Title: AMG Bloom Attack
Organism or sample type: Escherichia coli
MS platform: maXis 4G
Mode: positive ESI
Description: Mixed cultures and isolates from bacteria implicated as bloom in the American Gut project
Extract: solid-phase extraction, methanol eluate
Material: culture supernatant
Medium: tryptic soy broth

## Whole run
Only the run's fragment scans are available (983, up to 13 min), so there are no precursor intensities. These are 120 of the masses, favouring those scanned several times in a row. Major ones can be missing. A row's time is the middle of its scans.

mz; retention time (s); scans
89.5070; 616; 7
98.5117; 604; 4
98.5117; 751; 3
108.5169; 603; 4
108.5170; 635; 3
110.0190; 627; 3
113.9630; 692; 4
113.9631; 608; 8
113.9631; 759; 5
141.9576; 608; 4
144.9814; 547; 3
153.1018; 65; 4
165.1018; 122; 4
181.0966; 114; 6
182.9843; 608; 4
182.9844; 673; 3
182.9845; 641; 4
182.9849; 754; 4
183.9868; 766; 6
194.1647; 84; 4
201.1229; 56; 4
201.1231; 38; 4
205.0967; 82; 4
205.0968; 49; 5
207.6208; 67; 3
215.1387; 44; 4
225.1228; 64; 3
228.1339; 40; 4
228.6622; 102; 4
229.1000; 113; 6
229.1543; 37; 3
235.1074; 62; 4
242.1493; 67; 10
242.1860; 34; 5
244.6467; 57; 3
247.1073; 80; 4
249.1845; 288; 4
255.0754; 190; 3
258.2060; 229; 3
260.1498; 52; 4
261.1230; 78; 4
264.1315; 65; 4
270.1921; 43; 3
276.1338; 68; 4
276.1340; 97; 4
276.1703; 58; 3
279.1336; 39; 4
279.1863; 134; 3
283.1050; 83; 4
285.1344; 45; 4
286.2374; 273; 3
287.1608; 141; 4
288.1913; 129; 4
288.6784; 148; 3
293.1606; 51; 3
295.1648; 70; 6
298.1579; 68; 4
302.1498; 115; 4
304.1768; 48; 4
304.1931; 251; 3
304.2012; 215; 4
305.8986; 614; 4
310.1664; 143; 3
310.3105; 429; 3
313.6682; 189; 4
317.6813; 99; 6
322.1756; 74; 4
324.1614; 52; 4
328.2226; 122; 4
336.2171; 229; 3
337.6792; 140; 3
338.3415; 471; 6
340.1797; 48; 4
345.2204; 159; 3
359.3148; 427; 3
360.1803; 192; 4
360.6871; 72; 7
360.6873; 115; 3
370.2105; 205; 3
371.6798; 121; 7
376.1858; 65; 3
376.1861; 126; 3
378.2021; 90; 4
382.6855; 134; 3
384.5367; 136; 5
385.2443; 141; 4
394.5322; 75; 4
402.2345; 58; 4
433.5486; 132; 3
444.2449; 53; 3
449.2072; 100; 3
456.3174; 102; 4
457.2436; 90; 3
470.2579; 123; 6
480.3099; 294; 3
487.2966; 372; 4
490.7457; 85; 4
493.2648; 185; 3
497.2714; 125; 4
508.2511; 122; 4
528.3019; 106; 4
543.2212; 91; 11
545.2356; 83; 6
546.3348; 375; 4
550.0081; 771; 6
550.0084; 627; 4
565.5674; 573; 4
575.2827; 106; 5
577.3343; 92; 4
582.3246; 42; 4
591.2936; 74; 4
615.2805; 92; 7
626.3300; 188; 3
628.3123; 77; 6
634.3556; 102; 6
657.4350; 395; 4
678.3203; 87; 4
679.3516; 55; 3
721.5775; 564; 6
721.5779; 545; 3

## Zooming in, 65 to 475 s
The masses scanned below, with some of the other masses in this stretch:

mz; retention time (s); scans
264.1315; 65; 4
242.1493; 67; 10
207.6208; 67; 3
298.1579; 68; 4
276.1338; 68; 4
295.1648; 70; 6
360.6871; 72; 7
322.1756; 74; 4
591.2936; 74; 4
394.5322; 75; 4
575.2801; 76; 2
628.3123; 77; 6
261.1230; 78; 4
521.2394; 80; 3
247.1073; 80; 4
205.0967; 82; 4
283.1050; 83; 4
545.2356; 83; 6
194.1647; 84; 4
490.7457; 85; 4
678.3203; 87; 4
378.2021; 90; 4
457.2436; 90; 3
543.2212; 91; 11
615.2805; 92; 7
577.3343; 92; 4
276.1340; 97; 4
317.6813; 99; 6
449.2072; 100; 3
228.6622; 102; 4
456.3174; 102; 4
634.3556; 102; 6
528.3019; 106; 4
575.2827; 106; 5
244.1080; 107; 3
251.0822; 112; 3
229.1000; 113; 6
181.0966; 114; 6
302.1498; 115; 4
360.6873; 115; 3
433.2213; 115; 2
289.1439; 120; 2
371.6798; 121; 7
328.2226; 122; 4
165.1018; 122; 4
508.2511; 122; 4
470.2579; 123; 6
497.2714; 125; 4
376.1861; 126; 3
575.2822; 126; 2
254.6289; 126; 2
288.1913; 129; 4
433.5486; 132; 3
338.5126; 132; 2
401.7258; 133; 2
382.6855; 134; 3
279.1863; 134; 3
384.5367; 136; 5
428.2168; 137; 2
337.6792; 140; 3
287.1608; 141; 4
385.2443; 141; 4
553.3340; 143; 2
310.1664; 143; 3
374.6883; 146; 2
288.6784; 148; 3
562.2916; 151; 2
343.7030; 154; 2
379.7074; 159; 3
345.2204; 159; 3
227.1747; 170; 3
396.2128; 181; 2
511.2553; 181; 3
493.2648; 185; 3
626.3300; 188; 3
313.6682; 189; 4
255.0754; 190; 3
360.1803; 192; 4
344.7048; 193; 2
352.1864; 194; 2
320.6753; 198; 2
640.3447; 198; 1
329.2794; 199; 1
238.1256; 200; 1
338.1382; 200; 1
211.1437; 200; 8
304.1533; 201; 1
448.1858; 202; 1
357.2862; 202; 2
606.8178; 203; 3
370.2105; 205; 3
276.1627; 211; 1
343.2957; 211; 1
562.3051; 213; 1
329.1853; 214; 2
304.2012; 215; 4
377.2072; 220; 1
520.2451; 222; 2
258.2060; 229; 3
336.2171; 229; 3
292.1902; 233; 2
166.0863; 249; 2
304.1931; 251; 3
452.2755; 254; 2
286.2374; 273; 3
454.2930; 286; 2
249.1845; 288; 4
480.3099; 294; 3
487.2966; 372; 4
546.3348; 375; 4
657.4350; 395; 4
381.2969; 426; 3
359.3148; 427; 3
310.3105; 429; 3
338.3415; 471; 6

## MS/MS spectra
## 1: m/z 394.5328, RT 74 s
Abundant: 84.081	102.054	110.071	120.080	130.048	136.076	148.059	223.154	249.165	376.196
Low-mass fragments fit 102.054 C4H8NO2+, 84.081 C5H10N+. Formula: undetermined. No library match.

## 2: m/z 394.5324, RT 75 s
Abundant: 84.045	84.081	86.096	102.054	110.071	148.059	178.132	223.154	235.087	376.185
Low-mass fragments fit 102.054 C4H8NO2+, 86.096 C5H12N+, 84.081 C5H10N+, 84.045 C4H6NO+. Formula: undetermined. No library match.

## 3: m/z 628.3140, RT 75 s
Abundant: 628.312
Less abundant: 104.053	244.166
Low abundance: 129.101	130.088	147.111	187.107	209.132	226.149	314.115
Likely formula C27H45N7O8S ([M+H]+, ion C27H46N7O8S+). A better scan would help confirm this.
Possible structures for C27H45N7O8S [M+H]+ (probability):
CSCCC(NC(=O)C(C)NC(=O)C1CCC(=O)N1)C(=O)NC(C)C(=O)N1CCCC1C(=O)NC(CCCCN)C(=O)O (in silico), p=0.18
something else, p=0.82
Assigned peaks:
m/z 628.312 precursor
m/z 244.166 C11H22N3O3+
m/z 226.149 C6H20N5O4+
m/z 187.107 C8H15N2O3+
m/z 129.101 C6H13N2O+
m/z 104.053 C4H10NS+

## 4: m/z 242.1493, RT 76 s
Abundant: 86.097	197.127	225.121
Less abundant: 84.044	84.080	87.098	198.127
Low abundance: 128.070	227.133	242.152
The ion is C11H20N3O3+. A better scan would help confirm this.
Assigned peaks:
m/z 242.152 precursor
m/z 225.121 C11H17N2O3+ loss of NH3
m/z 197.127 C10H17N2O2+ loss of CH3NO
m/z 128.070 C6H10NO2+
m/z 86.097 C5H12N+
m/z 84.080 C5H10N+
m/z 84.044 C4H6NO+

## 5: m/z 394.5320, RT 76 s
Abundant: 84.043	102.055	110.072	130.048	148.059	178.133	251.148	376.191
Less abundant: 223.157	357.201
Low-mass fragments fit 102.055 C4H8NO2+. Formula: undetermined. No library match.

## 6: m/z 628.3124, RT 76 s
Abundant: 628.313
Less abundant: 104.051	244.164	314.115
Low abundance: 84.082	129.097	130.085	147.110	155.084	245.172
Likely formula C27H45N7O8S ([M+H]+, ion C27H46N7O8S+). A better scan would help confirm this.
Possible structures for C27H45N7O8S [M+H]+ (probability):
CSCCC(NC(=O)C(C)NC(=O)C1CCC(=O)N1)C(=O)NC(C)C(=O)N1CCCC1C(=O)NC(CCCCN)C(=O)O (in silico), p=0.18
something else, p=0.82
Assigned peaks:
m/z 628.313 precursor
m/z 244.164 C11H22N3O3+
m/z 155.084 C12H11+
m/z 130.085 C6H12NO2+
m/z 104.051 C7H6N+
m/z 84.082 C5H10N+

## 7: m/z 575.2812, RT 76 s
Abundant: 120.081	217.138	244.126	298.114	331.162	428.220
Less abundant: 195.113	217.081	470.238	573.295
[M+H]+ of C27H38N6O8; a weak lead is NC(=O)CCC(NC(=O)C1CCCN1C(=O)C1CCCN1C(=O)C(N)Cc1ccccc1)C(=O)NC(CO)C(=O)O or something close to it. A better scan would help confirm this.
Assigned peaks:
m/z 470.238 C24H32N5O5+
m/z 298.114 C11H16N5O5+
m/z 217.138 C7H17N6O2+
m/z 195.113 C10H15N2O2+
m/z 120.081 C8H10N+

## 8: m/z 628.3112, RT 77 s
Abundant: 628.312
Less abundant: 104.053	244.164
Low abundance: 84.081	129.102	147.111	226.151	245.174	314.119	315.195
Likely formula C27H45N7O8S ([M+H]+, ion C27H46N7O8S+). Likely class: Polypeptides.
Possible structures for C27H45N7O8S [M+H]+ (probability):
CSCCC(NC(=O)C(C)NC(=O)C1CCC(=O)N1)C(=O)NC(C)C(=O)N1CCCC1C(=O)NC(CCCCN)C(=O)O (in silico), p=0.20
something else, p=0.80
Assigned peaks:
m/z 628.312 precursor
m/z 244.164 C11H22N3O3+
m/z 226.151 C6H20N5O4+
m/z 129.102 C6H13N2O+
m/z 104.053 C4H10NS+
m/z 84.081 C5H10N+

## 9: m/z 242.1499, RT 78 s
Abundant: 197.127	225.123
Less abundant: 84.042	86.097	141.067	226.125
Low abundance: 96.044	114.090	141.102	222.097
Likely formula C11H19N3O3 ([M+H]+, ion C11H20N3O3+).
Possible structures for C11H19N3O3 [M+H]+ (probability):
CC(C)CC1NC(=O)C(CCC(N)=O)NC1=O, p=0.19
CCCCN(CC(N)=O)C(=O)C1CNC(=O)C1, p=0.03
something else, p=0.78
Assigned peaks:
m/z 225.123 C11H17N2O3+ loss of NH3
m/z 197.127 C10H17N2O2+ loss of CH3NO
m/z 141.102 C7H13N2O+
m/z 114.090 C6H12NO+
m/z 96.044 C5H6NO+
m/z 86.097 C5H12N+

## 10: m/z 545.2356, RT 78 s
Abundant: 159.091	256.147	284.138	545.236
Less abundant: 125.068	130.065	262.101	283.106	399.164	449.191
Best ion formula, uncertain: C25H33N6O8+.
Possible structures for C25H32N6O8 [M+H]+ (probability):
NC(=O)CCC(NC(=O)C(CC(=O)O)NC(=O)C(Cc1c[nH]c2ccccc12)NC(=O)C1CCCN1)C(=O)O (in silico), p=0.08
NC(=O)CCC(NC(=O)C(Cc1c[nH]c2ccccc12)NC(=O)C1CCCN1)C(=O)NC(CC(=O)O)C(=O)O (in silico), p=0.03
something else, p=0.89
Assigned peaks:
m/z 545.236 precursor
m/z 284.138 C16H18N3O2+
m/z 283.106 C16H15N2O3+
m/z 256.147 C8H22N3O6+
m/z 159.091 C10H11N2+
m/z 130.065 C9H8N+

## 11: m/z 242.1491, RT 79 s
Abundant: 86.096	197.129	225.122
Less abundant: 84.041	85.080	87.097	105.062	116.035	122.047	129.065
[M+H]+ of C11H19N3O3; a weak lead is CC(C)CC1NC(=O)C(CCC(N)=O)NC1=O or something close to it. Likely class: Carboxylic acids and derivatives. A better scan would help confirm this.
Assigned peaks:
m/z 225.122 C11H17N2O3+ loss of NH3
m/z 197.129 C10H17N2O2+ loss of CH3NO
m/z 129.065 C5H9N2O2+
m/z 116.035 C4H6NO3+
m/z 86.096 C5H12N+

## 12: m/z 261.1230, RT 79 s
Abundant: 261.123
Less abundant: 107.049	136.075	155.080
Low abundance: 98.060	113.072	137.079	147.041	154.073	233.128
Formula C14H16N2O3, ion [M+H]+. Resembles cyclo(tyrosyl-prolyl) (O=C1C(Cc2ccc(O)cc2)N=C(O)C2CCCN12) but not peak for peak; possibly an isomer.
Assigned peaks:
m/z 261.123 precursor
m/z 233.128 C13H17N2O2+ loss of CO
m/z 155.080 C7H11N2O2+
m/z 136.075 C8H10NO+
m/z 113.072 C5H9N2O+
m/z 107.049 C7H7O+
m/z 98.060 C5H8NO+

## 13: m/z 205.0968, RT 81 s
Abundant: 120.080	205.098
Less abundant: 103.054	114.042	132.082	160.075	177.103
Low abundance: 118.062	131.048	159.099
[M+H]+ of C11H12N2O2; a weak lead is O=C1CNC(=O)C(Cc2ccccc2)N1 or something close to it.
Assigned peaks:
m/z 205.098 precursor
m/z 177.103 C10H13N2O+ loss of CO
m/z 160.075 C10H10NO+ loss of CH3NO
m/z 132.082 C9H10N+ loss of C2H3NO2
m/z 131.048 C9H7O+ loss of C2H6N2O
m/z 120.080 C8H10N+ loss of C3H3NO2
m/z 103.054 C8H7+

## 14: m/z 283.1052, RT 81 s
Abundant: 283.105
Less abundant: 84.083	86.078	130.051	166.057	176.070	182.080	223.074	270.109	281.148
Elutes with scan 12, and the two masses fit one molecule, C14H16N2O3, as [M+H]+ there and [M+Na]+ here. That would make the ion C14H16N2NaO3+.

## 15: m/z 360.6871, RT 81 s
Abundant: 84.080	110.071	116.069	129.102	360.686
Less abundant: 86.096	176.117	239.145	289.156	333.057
Low-mass fragments fit 116.069 C5H10NO2+, 86.096 C5H12N+, 84.080 C5H10N+. Formula: undetermined. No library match.

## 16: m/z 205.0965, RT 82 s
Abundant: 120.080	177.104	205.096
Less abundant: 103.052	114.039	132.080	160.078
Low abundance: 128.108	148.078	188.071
[M+H]+ of C11H12N2O2; a weak lead is O=C1CNC(=O)C(Cc2ccccc2)N1 or something close to it.
Assigned peaks:
m/z 205.096 precursor
m/z 188.071 C11H10NO2+ loss of NH3
m/z 132.080 C9H10N+ loss of C2H3NO2
m/z 120.080 C8H10N+ loss of C3H3NO2
m/z 103.052 C8H7+

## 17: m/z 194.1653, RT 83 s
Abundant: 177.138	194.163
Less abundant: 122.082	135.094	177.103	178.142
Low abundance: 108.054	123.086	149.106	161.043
Likely formula C11H19N3 ([M+H]+, ion C11H20N3+). A better scan would help confirm this.
Assigned peaks:
m/z 194.163 precursor
m/z 177.138 C11H17N2+ loss of NH3
m/z 149.106 C9H13N2+ loss of C2H7N
m/z 108.054 C5H6N3+ loss of C6H14

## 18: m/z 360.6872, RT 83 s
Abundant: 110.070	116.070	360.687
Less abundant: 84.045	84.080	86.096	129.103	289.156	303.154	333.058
Low-mass fragments fit 116.070 C5H10NO2+, 86.096 C5H12N+, 84.080 C5H10N+, 84.045 C4H6NO+. Formula: undetermined. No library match.

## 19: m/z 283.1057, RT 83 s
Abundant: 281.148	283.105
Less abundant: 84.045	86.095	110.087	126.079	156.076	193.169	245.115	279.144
Appears at about the same time as scan 12, and the two masses fit one molecule, C14H16N2O3, as [M+H]+ there and [M+Na]+ here. The ion is then C14H16N2NaO3+.

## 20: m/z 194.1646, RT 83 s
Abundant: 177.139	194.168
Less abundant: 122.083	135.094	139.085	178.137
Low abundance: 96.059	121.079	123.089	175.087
Tentative formulas, best first: C11H20N3+ 0.69. The first would be C11H19N3 as [M+H]+. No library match.

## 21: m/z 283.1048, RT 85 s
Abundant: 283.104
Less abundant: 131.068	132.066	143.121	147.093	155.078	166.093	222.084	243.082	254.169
Elutes with scan 12, and together they fit one molecule, C14H16N2O3, as [M+H]+ there and [M+Na]+ here. That would make the ion C14H16N2NaO3+.

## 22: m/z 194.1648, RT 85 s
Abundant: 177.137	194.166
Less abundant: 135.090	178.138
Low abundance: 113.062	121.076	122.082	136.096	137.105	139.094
Likely formula C11H19N3 ([M+H]+, ion C11H20N3+).
Assigned peaks:
m/z 194.166 precursor
m/z 177.137 C11H17N2+ loss of NH3
m/z 135.090 C8H11N2+ loss of C3H9N
m/z 121.076 C7H9N2+ loss of C4H11N

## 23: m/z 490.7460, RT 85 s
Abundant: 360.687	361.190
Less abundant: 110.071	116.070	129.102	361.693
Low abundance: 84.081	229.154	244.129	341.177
Low-mass fragments fit 116.070 C5H10NO2+, 84.081 C5H10N+. Formula: undetermined. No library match.

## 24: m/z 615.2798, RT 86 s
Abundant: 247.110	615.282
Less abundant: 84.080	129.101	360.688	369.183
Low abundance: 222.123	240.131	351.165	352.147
Likely formula C26H42N6O9S ([M+H]+, ion C26H43N6O9S+).
Assigned peaks:
m/z 615.282 precursor
m/z 222.123 C11H16N3O2+
m/z 129.101 C6H13N2O+
m/z 84.080 C5H10N+

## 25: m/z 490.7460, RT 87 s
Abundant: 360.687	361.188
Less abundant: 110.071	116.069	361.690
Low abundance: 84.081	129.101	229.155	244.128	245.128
Low-mass fragments fit 116.069 C5H10NO2+, 84.081 C5H10N+. Formula: undetermined. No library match.

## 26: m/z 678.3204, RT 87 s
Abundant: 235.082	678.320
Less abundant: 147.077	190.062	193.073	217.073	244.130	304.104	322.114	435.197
Best ion formula, uncertain: C29H44N9O10+.
Assigned peaks:
m/z 678.320 precursor
m/z 147.077 C5H11N2O3+

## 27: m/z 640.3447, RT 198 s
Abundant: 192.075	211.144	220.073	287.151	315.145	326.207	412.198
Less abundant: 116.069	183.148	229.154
Likely formula C32H45N7O7 ([M+H]+, ion C32H46N7O7+).
Assigned peaks:
m/z 412.198 C21H26N5O4+
m/z 229.154 C11H21N2O3+
m/z 211.144 C11H19N2O2+
m/z 192.075 C9H10N3O2+
m/z 183.148 C10H19N2O+
m/z 116.069 C5H10NO2+

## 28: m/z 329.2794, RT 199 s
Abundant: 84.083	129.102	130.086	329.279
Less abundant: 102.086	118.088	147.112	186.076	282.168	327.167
The ion is C18H37N2O3+.

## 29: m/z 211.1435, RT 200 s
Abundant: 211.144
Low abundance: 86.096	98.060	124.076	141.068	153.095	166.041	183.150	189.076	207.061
Best ion formula, uncertain: C11H19N2O2+.

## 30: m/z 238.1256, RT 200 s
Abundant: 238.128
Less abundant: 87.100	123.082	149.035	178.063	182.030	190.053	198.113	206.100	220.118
Neutral losses: CH4O to 206.100. Formula: undetermined. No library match.

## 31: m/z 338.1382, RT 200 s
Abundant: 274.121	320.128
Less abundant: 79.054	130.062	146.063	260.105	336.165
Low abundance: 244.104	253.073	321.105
Best ion formula, uncertain: C20H20NO4+.
Assigned peaks:
m/z 320.128 C20H18NO3+ loss of H2O
m/z 274.121 C19H16NO+ loss of CH2O2 + H2O
m/z 260.105 C18H14NO+ loss of C2H6O3
m/z 79.054 C6H7+

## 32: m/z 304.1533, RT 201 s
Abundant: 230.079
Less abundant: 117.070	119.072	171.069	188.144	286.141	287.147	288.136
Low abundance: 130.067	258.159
Best ion formula, uncertain: C17H22NO4+.
Possible structures for C17H21NO4 [M+H]+ (probability):
Hydromorphinol, CN1CCC23c4c5ccc(O)c4OC2C(O)CCC3(O)C1C5, p=0.10
CCc1cc2c(cc1=COCC(C)C)NC=C(C(=O)O)C=2O, p=0.03
something else, p=0.87
Assigned peaks:
m/z 286.141 C17H20NO3+ loss of H2O
m/z 230.079 C13H12NO3+ loss of C4H10O
m/z 188.144 C13H18N+
m/z 117.070 C9H9+

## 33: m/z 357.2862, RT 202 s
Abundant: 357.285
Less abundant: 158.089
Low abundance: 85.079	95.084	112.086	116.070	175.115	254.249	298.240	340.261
Best ion formula, uncertain: C18H37N4O3+.

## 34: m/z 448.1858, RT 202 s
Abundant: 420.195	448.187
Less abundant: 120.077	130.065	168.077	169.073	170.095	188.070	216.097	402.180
Best ion formula, uncertain: C25H26N3O5+. A better scan would help confirm this.
Assigned peaks:
m/z 448.187 precursor
m/z 402.180 C24H24N3O3+ loss of CH2O2
m/z 216.097 C8H14N3O4+
m/z 188.070 C11H10NO2+
m/z 170.095 C12H12N+
m/z 168.077 C7H10N3O2+
m/z 130.065 C9H8N+
m/z 120.077 C3H10N3O2+

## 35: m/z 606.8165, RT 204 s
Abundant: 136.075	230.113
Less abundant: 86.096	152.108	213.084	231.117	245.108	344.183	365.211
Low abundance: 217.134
Low-mass fragments fit 152.108 C9H14NO+, 86.096 C5H12N+. Formula: undetermined. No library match.

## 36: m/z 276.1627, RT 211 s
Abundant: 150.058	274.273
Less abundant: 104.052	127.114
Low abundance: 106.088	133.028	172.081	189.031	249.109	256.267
The ion is C13H26NO3S+. A better scan would help confirm this. Much of the strong signal is not assigned to this ion.

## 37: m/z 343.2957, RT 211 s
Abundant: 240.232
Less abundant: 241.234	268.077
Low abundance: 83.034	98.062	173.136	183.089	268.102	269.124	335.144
Best ion formula, uncertain: C19H39N2O3+.
Assigned peaks:
m/z 240.232 C15H30NO+

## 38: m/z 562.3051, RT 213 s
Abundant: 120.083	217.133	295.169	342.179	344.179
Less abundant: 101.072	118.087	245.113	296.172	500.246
Low-mass fragments fit 118.087 C5H12NO2+, 101.072 C4H9N2O+. Formula: undetermined. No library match.

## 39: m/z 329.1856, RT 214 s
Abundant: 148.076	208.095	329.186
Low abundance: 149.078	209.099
Best ion formula, uncertain: C19H25N2O3+.
Assigned peaks:
m/z 329.186 precursor
m/z 208.095 C11H14NO3+
m/z 148.076 C9H10NO+

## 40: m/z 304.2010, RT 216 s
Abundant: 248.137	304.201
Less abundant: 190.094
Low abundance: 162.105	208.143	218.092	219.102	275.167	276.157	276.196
Best ion formula, uncertain: C17H26N3O2+. A better scan would help confirm this.
Assigned peaks:
m/z 304.201 precursor
m/z 248.137 C13H18N3O2+ loss of C4H8
m/z 218.092 C11H12N3O2+ loss of C6H14
m/z 208.143 C11H18N3O+ loss of C6H8O

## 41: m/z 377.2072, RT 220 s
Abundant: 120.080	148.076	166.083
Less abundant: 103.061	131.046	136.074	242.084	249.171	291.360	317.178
Likely formula C20H28N2O5 ([M+H]+, ion C20H29N2O5+).
Assigned peaks:
m/z 249.171 C12H25O5+
m/z 148.076 C9H10NO+
m/z 136.074 C8H10NO+
m/z 120.080 C8H10N+

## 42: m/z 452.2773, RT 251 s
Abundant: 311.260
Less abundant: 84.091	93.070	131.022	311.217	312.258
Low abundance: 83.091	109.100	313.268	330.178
Fragments are those of a lysophosphatidylethanolamine. Mass fits LPE 16:1, C21H42NO7P, as [M+H]+.
Assigned peaks:
m/z 311.217 C18H31O4+
m/z 109.100 C8H13+
m/z 93.070 C7H9+

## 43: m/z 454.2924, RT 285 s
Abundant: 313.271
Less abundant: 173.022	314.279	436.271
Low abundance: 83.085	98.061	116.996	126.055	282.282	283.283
lysophosphatidylethanolamine; LPE 16:0; C21H44NO7P; [M+H]+. Branching and the place of the chain on the backbone are not determined.
Assigned peaks:
m/z 313.271 C19H37O3+
m/z 126.055 C6H8NO2+
m/z 98.061 C5H8NO+
m/z 83.085 C6H11+

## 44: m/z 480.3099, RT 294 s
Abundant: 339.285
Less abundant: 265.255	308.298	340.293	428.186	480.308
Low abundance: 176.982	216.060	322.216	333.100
LPE 18:1, C23H46NO7P, [M+H]+; lysophosphatidylethanolamine by its class-specific fragments.
Assigned peaks:
m/z 480.308 precursor
m/z 339.285 C21H39O3+
m/z 322.216 C15H33NO4P+
m/z 216.060 C5H15NO6P+

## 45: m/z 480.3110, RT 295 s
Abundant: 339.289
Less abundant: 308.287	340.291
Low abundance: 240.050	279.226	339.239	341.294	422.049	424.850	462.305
Fragments are those of a lysophosphatidylethanolamine. Mass fits LPE 18:1, C23H46NO7P, as [M+H]+.
Assigned peaks:
m/z 339.289 C21H39O3+

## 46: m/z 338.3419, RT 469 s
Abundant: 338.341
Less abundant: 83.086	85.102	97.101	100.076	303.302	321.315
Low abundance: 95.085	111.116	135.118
Likely formula C22H43NO ([M+H]+, ion C22H44NO+).
Assigned peaks:
m/z 338.341 precursor
m/z 321.315 C22H41O+ loss of NH3
m/z 303.302 C22H39+ loss of H2O + NH3
m/z 135.118 C10H15+
m/z 111.116 C8H15+
m/z 100.076 C5H10NO+
m/z 97.101 C7H13+
m/z 95.085 C7H11+
m/z 85.102 C6H13+
m/z 83.086 C6H11+

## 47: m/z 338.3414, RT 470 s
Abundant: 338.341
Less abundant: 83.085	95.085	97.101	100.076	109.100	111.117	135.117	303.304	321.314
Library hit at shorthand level: FA 22:1 amide | C22H43NO | [M+H]+.
Assigned peaks:
m/z 338.341 precursor
m/z 321.314 C22H41O+ loss of NH3
m/z 303.304 C22H39+ loss of H2O + NH3
m/z 135.117 C10H15+
m/z 111.117 C8H15+
m/z 109.100 C8H13+
m/z 100.076 C5H10NO+
m/z 97.101 C7H13+
m/z 95.085 C7H11+
m/z 83.085 C6H11+

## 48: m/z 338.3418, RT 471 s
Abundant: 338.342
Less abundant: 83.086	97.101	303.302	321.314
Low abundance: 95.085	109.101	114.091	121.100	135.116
Lipid FA 22:1 amide (C22H43NO, [M+H]+), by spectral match. Double-bond position and branching are not determined.
Assigned peaks:
m/z 338.342 precursor
m/z 321.314 C22H41O+ loss of NH3
m/z 303.302 C22H39+ loss of H2O + NH3
m/z 135.116 C10H15+
m/z 121.100 C9H13+
m/z 114.091 C6H12NO+
m/z 109.101 C8H13+
m/z 97.101 C7H13+
m/z 95.085 C7H11+
m/z 83.086 C6H11+

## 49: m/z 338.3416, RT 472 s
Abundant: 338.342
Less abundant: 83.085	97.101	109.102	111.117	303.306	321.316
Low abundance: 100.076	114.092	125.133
C22H43NO, seen as [M+H]+: FA 22:1 amide.
Assigned peaks:
m/z 338.342 precursor
m/z 321.316 C22H41O+ loss of NH3
m/z 303.306 C22H39+ loss of H2O + NH3
m/z 125.133 C9H17+
m/z 114.092 C6H12NO+
m/z 111.117 C8H15+
m/z 109.102 C8H13+
m/z 100.076 C5H10NO+
m/z 97.101 C7H13+
m/z 83.085 C6H11+

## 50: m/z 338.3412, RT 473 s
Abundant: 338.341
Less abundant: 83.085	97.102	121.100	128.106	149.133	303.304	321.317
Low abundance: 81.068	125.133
C22H43NO, [M+H]+: FA 22:1 amide or an isomer (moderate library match). Double-bond position and branching are not determined.
Assigned peaks:
m/z 338.341 precursor
m/z 321.317 C22H41O+ loss of NH3
m/z 303.304 C22H39+ loss of H2O + NH3
m/z 149.133 C11H17+
m/z 128.106 C7H14NO+
m/z 125.133 C9H17+
m/z 121.100 C9H13+
m/z 97.102 C7H13+
m/z 83.085 C6H11+
m/z 81.068 C6H9+

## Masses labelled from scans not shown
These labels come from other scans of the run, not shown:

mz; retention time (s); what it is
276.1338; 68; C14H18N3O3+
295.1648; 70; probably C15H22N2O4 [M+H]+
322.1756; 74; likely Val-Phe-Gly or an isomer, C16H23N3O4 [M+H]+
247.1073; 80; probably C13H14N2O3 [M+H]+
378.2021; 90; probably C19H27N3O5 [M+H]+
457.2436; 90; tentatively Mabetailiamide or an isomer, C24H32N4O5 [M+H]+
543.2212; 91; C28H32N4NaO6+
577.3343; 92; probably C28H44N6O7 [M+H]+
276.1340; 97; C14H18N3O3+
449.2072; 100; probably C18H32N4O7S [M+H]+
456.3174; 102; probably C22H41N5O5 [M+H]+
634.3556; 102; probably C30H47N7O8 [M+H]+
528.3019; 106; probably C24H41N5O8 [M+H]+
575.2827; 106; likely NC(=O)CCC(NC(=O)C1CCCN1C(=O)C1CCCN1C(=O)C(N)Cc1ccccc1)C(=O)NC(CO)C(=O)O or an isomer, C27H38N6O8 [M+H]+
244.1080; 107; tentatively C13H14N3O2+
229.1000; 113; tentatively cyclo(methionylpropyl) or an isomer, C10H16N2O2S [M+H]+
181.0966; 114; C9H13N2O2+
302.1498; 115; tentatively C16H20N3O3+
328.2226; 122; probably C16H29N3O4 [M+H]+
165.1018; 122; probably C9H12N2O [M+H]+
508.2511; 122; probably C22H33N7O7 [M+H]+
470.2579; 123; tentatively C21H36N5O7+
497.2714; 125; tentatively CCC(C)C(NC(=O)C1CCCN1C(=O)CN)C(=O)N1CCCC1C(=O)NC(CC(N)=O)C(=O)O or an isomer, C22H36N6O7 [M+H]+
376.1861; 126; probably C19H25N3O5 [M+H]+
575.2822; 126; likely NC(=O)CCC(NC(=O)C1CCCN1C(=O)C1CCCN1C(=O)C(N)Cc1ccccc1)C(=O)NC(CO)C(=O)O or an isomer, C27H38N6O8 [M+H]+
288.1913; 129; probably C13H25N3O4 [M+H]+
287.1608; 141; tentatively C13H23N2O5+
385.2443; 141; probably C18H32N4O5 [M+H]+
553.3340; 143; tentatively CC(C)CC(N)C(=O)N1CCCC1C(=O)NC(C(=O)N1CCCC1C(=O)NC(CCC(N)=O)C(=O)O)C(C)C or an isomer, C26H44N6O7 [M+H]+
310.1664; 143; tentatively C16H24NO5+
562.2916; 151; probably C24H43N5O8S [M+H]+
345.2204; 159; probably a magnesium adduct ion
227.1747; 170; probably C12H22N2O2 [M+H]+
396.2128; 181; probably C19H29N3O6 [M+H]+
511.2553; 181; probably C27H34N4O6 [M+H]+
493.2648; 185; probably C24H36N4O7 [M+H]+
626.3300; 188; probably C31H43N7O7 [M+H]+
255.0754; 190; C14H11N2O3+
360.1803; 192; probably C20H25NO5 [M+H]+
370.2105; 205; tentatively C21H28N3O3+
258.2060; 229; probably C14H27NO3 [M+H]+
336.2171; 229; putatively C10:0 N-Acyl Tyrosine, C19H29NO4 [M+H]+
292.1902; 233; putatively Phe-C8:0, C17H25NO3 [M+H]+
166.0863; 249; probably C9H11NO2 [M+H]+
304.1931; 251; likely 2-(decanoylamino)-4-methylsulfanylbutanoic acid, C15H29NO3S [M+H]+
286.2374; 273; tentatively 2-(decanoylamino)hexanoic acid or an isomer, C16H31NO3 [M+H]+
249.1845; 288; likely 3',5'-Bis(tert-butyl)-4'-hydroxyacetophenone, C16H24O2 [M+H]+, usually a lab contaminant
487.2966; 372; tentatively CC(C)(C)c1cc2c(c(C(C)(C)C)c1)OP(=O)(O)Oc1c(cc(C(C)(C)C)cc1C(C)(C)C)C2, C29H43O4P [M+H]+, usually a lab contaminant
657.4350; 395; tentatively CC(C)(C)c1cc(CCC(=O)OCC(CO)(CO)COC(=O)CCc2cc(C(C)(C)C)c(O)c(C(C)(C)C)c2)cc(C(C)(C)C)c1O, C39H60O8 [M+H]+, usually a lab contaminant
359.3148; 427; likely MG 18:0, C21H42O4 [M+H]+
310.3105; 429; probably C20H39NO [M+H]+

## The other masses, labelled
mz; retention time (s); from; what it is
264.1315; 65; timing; probably [M+Na]+ of the molecule that gives 242.1493 (tentatively CC(C)CC1NC(=O)C(CCC(N)=O)NC1=O or an isomer)
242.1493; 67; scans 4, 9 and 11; tentatively CC(C)CC1NC(=O)C(CCC(N)=O)NC1=O or an isomer, C11H19N3O3 [M+H]+
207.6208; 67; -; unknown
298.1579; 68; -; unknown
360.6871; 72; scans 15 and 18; unknown
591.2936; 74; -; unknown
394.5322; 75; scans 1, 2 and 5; unknown
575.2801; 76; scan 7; tentatively NC(=O)CCC(NC(=O)C1CCCN1C(=O)C1CCCN1C(=O)C(N)Cc1ccccc1)C(=O)NC(CO)C(=O)O or an isomer, C27H38N6O8 [M+H]+
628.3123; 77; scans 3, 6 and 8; probably C27H45N7O8S [M+H]+
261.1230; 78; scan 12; tentatively cyclo(tyrosyl-prolyl) or an isomer, C14H16N2O3 [M+H]+
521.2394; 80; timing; probably [2M+H]+ of the molecule that gives 261.1230 (tentatively cyclo(tyrosyl-prolyl) or an isomer)
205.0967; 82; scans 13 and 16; tentatively O=C1CNC(=O)C(Cc2ccccc2)N1 or an isomer, C11H12N2O2 [M+H]+
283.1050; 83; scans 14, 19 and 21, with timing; probably [M+Na]+ of the molecule that gives 261.1230 (tentatively cyclo(tyrosyl-prolyl) or an isomer)
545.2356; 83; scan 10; tentatively C25H33N6O8+
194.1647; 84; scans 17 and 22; probably C11H19N3 [M+H]+
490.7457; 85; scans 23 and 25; unknown
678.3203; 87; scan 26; tentatively C29H44N9O10+
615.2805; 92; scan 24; probably C26H42N6O9S [M+H]+
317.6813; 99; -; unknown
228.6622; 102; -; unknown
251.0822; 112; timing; probably [M+Na]+ of the molecule that gives 229.1000 (tentatively cyclo(methionylpropyl) or an isomer)
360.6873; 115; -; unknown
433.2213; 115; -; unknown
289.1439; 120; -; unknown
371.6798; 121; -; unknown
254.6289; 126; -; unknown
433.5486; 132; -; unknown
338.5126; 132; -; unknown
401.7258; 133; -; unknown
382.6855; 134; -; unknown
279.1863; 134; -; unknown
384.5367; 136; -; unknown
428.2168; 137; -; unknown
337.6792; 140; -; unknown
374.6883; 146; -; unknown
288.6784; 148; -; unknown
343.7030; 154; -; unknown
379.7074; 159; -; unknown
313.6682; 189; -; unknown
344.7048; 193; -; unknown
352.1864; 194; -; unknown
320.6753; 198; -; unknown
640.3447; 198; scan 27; probably C32H45N7O7 [M+H]+
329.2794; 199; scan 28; probably C18H37N2O3+
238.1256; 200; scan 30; unknown
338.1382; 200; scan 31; tentatively C20H20NO4+
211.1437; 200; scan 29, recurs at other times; tentatively C11H19N2O2+ (perhaps background, or a peak's tail)
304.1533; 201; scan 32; tentatively C17H22NO4+
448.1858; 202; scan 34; tentatively C25H26N3O5+
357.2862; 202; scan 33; tentatively C18H37N4O3+
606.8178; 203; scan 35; unknown
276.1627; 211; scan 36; probably C13H26NO3S+ (the spectrum may be mixed)
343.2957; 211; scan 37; tentatively C19H39N2O3+
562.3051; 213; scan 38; unknown
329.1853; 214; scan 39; tentatively C19H25N2O3+
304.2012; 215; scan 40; tentatively C17H26N3O2+
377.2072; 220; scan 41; probably C20H28N2O5 [M+H]+
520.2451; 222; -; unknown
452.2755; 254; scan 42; LPE 16:1, C21H42NO7P [M+H]+
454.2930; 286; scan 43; LPE 16:0, C21H44NO7P [M+H]+
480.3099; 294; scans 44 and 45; LPE 18:1, C23H46NO7P [M+H]+
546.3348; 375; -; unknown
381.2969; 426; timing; probably [M+Na]+ of the molecule that gives 359.3148 (likely MG 18:0)
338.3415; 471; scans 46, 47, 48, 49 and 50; putatively FA 22:1 amide, C22H43NO [M+H]+, usually a lab contaminant

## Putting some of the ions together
- At 67 s, 2 masses probably come from one molecule, tentatively CC(C)CC1NC(=O)C(CCC(N)=O)NC1=O or an isomer (C11H19N3O3): 242.1493 [M+H]+ and 264.1315 [M+Na]+.
- At 78 s, 3 masses probably come from one molecule, tentatively cyclo(tyrosyl-prolyl) or an isomer (C14H16N2O3): 261.1230 [M+H]+, 283.1050 [M+Na]+ and 521.2394 [2M+H]+.
- At 113 s, 2 masses probably come from one molecule, tentatively cyclo(methionylpropyl) or an isomer (C10H16N2O2S): 229.1000 [M+H]+ and 251.0822 [M+Na]+.
- At 427 s, 2 masses probably come from one molecule, likely MG 18:0 (C21H42O4): 359.3148 [M+H]+ and 381.2969 [M+Na]+.